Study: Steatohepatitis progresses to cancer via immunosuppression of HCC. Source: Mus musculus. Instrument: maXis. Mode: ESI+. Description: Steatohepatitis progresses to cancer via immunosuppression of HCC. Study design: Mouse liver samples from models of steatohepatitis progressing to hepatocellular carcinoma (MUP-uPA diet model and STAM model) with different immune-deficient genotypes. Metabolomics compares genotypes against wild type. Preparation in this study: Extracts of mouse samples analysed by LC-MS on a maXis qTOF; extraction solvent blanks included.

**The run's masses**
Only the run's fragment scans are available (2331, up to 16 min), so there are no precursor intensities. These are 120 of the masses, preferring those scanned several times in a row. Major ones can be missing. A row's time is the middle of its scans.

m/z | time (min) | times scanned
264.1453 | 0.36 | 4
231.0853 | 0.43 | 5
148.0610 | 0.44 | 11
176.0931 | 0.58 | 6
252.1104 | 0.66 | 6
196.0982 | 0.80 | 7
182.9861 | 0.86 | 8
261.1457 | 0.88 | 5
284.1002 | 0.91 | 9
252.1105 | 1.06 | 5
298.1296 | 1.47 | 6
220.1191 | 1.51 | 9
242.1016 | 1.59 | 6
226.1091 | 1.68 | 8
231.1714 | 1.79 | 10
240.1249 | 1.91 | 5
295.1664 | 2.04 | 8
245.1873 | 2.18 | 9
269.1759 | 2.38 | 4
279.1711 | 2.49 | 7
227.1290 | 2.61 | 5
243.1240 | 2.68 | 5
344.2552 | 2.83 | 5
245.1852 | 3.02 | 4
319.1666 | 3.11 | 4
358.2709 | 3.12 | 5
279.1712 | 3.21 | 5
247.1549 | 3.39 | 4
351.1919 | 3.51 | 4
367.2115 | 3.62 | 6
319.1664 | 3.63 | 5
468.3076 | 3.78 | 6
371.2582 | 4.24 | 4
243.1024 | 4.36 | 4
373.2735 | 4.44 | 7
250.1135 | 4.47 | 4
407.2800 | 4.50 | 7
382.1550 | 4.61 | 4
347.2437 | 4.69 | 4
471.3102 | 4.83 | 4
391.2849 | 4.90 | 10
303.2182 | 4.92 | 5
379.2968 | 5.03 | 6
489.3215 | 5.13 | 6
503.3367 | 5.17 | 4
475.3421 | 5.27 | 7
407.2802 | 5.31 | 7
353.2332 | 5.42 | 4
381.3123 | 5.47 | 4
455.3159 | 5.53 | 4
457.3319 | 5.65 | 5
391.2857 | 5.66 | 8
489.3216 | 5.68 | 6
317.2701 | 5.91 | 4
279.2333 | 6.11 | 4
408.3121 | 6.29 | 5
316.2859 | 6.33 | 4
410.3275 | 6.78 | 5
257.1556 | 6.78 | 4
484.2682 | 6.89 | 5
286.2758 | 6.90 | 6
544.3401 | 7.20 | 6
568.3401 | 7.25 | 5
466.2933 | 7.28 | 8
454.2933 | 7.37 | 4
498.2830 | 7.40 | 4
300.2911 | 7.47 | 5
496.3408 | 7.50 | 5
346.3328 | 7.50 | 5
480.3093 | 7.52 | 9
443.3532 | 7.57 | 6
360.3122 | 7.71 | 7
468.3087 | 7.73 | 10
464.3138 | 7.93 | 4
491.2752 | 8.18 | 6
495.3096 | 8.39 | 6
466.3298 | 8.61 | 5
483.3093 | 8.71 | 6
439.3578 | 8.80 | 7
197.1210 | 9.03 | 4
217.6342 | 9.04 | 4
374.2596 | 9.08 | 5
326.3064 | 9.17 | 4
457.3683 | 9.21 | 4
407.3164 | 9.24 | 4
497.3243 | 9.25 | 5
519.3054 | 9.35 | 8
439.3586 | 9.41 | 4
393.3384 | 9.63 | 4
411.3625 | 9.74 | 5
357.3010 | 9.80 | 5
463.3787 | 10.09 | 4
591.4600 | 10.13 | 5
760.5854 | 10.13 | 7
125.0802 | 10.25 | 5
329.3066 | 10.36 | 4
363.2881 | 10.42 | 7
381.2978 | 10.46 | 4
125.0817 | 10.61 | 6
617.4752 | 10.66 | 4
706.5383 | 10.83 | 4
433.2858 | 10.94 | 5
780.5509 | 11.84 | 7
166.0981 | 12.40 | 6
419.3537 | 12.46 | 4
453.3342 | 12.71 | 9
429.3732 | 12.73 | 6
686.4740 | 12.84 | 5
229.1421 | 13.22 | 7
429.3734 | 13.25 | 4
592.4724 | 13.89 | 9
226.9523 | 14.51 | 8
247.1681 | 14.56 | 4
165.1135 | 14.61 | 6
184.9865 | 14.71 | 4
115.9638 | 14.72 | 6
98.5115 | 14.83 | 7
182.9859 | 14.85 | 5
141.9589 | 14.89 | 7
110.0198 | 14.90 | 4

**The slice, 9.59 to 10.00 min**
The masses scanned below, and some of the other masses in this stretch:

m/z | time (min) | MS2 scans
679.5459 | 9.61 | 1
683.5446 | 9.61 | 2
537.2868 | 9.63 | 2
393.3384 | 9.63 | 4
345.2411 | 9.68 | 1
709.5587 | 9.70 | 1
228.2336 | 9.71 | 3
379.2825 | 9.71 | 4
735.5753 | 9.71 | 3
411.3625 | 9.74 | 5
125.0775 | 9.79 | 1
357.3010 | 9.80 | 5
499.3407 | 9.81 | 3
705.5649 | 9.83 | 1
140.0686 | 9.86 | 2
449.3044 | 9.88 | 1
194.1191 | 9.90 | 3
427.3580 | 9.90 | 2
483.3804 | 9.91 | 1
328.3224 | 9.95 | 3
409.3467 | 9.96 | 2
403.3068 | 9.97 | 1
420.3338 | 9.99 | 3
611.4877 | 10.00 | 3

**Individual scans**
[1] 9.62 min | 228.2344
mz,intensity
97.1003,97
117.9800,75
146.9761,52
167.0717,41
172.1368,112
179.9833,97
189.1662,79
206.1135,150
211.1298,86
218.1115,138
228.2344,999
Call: Ion formula probably C14H30NO+. A better scan would help confirm this.

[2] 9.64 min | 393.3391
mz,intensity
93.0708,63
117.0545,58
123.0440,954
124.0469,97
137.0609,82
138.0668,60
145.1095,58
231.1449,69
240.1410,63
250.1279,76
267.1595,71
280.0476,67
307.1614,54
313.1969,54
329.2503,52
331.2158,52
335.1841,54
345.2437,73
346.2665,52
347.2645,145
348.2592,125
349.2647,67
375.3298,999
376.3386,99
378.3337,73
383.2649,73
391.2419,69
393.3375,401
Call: Ion formula probably C25H45O3+. A better scan would help confirm this.
Peaks:
m/z 93.0708 C7H9+
m/z 117.0545 C5H9O3+
m/z 123.0440 C7H7O2+
m/z 137.0609 C8H9O2+
m/z 375.3298 C25H43O2+ loss of H2O
m/z 393.3375 C25H45O3+ precursor

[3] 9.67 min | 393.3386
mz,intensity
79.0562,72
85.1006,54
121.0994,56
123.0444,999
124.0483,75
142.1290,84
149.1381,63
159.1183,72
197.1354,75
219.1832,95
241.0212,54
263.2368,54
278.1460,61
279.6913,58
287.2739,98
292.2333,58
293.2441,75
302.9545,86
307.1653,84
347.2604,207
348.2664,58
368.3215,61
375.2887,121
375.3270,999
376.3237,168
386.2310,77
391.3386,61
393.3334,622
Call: C25H45O3+; most likely C25H44O3 as [M+H]+. No structure assigned. A better scan would help confirm this.
Peaks:
m/z 85.1006 C6H13+
m/z 123.0444 C7H7O2+
m/z 159.1183 C12H15+
m/z 263.2368 C18H31O+
m/z 287.2739 C21H35+
m/z 375.3270 C25H43O2+ loss of H2O
m/z 393.3334 C25H45O3+ precursor

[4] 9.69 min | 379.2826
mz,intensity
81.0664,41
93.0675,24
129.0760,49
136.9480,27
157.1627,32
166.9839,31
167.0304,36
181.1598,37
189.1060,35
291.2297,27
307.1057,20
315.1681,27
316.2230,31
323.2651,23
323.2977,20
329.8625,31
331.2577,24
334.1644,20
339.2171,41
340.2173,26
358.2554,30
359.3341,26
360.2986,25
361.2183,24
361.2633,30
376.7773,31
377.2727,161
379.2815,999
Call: Composition C21H40NaO4+; not identified further. This ion alone may not settle the call.

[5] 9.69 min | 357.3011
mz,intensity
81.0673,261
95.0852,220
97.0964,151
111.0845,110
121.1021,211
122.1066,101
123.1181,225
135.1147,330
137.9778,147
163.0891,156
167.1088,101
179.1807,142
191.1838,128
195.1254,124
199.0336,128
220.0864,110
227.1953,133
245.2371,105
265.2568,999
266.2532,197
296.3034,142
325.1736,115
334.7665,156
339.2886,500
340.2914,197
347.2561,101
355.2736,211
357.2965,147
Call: Composition C21H41O4+; not identified further. Some main peaks are unassigned, so the spectrum may be mixed.

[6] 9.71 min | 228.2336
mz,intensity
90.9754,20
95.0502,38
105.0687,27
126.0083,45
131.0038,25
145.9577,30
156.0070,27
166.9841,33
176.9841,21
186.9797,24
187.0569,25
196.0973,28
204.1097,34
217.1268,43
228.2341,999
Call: Ion formula probably C14H30NO+. A better scan would help confirm this.

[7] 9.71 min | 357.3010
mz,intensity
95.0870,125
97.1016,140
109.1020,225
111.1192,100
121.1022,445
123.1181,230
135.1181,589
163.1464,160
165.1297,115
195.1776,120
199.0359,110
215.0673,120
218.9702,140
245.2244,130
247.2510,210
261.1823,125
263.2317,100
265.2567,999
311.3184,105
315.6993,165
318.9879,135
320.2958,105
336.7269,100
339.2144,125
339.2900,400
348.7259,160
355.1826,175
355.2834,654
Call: C21H41O4+; most likely C21H40O4 as [M+H]+. No structure assigned.

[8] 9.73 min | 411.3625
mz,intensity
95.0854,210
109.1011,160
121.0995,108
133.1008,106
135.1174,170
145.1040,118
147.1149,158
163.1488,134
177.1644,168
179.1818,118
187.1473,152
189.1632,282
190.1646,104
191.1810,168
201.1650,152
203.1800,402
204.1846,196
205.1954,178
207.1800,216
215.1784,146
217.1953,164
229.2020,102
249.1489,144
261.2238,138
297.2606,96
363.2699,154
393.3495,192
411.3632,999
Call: Ion formula probably C29H47O+.
Peaks:
m/z 95.0854 C7H11+
m/z 109.1011 C8H13+
m/z 133.1008 C10H13+
m/z 135.1174 C10H15+
m/z 163.1488 C12H19+
m/z 177.1644 C13H21+
m/z 187.1473 C14H19+
m/z 189.1632 C14H21+
m/z 191.1810 C14H23+
m/z 201.1650 C15H21+
m/z 203.1800 C15H23+
m/z 205.1954 C15H25+
m/z 215.1784 C16H23+
m/z 217.1953 C16H25+
m/z 261.2238 C18H29O+
m/z 297.2606 C22H33+
m/z 393.3495 C29H45+ loss of H2O
m/z 411.3632 C29H47O+ precursor

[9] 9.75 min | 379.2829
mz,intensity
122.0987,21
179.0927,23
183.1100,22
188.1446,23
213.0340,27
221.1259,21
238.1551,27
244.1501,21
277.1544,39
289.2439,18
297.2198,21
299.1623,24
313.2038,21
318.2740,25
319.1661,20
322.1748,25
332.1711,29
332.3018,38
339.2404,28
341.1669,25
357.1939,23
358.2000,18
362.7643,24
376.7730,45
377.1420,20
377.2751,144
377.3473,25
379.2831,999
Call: Composition C21H40NaO4+; not identified further. This ion alone may not settle the call.

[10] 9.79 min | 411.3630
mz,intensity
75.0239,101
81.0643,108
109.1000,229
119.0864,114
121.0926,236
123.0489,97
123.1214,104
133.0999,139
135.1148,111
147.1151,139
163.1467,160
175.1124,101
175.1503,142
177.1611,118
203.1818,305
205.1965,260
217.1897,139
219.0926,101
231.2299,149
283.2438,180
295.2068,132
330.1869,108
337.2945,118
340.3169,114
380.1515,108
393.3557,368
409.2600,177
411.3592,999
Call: Ion formula probably C29H47O+.

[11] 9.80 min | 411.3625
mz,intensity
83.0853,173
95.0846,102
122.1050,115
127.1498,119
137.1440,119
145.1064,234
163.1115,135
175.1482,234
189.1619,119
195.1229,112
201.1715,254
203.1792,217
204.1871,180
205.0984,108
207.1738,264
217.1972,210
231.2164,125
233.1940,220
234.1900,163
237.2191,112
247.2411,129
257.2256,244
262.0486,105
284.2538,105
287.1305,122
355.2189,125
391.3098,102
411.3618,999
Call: Composition C29H47O+; not identified further. A better scan would help confirm this.

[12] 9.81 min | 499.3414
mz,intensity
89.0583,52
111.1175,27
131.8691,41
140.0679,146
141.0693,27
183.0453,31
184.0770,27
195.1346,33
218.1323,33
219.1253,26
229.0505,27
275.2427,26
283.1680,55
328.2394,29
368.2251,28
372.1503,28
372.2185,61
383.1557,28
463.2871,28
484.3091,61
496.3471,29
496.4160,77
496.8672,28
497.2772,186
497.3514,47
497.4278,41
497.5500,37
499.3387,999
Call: Low-mass fragments fit 111.1175 C8H15+, 89.0583 C4H9O2+. Possible markers: 89.0583 (polyethylene glycol unit).

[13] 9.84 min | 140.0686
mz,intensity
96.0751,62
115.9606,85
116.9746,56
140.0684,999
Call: Ion formula probably C5H11NNaO2+. This ion alone may not settle the call.

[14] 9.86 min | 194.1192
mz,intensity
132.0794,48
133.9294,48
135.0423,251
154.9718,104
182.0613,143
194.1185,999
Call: Composition C11H16NO2+; not identified further. A better scan would help confirm this.

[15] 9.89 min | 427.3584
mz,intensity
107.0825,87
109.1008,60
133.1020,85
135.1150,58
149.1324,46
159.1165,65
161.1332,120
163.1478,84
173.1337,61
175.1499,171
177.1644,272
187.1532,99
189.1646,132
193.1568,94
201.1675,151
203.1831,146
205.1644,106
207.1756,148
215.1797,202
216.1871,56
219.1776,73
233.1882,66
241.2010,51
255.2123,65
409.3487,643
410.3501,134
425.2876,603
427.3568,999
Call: C29H47O2+; most likely C29H46O2 as [M+H]+. No structure assigned.
Peaks:
m/z 109.1008 C8H13+
m/z 133.1020 C10H13+
m/z 149.1324 C11H17+
m/z 159.1165 C12H15+
m/z 161.1332 C12H17+
m/z 163.1478 C12H19+
m/z 173.1337 C13H17+
m/z 175.1499 C13H19+
m/z 177.1644 C13H21+
m/z 189.1646 C14H21+
m/z 207.1756 C14H23O+
m/z 215.1797 C16H23+
m/z 233.1882 C16H25O+
m/z 255.2123 C19H27+
m/z 409.3487 C29H45O+ loss of H2O
m/z 427.3568 C29H47O2+ precursor

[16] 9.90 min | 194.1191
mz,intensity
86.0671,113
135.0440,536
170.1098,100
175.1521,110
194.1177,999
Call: Composition C11H16NO2+; not identified further. A better scan would help confirm this.
Peaks:
m/z 135.0440 C8H7O2+ loss of C3H9N
m/z 194.1177 C11H16NO2+ precursor

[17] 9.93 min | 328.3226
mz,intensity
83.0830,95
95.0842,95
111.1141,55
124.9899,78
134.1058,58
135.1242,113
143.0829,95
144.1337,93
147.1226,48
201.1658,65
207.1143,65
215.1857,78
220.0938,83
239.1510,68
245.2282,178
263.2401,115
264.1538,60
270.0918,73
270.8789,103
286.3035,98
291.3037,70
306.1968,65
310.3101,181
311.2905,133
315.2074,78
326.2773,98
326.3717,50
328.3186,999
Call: Ion formula probably C20H42NO2+.

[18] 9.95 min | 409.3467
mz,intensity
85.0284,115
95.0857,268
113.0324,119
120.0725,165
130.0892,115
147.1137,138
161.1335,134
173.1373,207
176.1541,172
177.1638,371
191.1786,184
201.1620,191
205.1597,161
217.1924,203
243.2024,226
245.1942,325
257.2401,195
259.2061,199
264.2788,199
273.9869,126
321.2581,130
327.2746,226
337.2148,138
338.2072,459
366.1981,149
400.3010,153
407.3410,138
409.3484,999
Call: Ion formula probably C29H45O+. A better scan would help confirm this. Some main peaks are unassigned, so the spectrum may be mixed.

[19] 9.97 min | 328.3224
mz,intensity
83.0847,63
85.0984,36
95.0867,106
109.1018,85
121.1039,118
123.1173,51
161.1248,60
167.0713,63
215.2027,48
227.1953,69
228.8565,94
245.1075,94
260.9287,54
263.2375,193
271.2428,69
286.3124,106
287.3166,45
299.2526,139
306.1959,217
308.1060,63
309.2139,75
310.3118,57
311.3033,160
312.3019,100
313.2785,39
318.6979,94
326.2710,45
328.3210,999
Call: Ion formula probably C20H42NO2+.

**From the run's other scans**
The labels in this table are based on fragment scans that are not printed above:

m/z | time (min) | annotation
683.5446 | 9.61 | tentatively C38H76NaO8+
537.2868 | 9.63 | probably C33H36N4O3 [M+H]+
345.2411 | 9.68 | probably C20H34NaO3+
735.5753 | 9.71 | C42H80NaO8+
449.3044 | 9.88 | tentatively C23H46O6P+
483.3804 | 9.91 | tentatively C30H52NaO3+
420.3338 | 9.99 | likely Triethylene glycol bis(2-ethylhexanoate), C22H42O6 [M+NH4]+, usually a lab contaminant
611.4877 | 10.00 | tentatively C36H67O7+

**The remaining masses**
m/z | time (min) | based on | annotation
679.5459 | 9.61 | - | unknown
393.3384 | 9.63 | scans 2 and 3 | probably C25H44O3 [M+H]+
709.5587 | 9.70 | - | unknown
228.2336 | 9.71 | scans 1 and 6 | tentatively C14H30NO+
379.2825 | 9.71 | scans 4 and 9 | probably C21H40NaO4+
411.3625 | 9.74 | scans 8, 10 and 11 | tentatively C29H47O+
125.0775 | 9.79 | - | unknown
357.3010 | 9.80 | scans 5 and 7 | probably C21H40O4 [M+H]+
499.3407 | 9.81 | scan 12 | unknown
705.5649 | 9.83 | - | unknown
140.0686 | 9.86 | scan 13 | tentatively C5H11NNaO2+
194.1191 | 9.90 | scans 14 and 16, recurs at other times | probably C11H16NO2+ (perhaps background, or a peak's tail)
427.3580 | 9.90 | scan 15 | probably C29H46O2 [M+H]+
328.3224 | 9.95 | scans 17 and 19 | tentatively C20H42NO2+
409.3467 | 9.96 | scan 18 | tentatively C29H45O+ (the spectrum may be mixed)
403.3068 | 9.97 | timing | probably [M+H]+ of the molecule that gives 420.3338 (likely Triethylene glycol bis(2-ethylhexanoate)), usually a lab contaminant

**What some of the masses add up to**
- At 9.99 min, 2 masses probably come from one molecule, likely Triethylene glycol bis(2-ethylhexanoate) (C22H42O6), usually a lab contaminant: 420.3338 [M+NH4]+ and 403.3068 [M+H]+.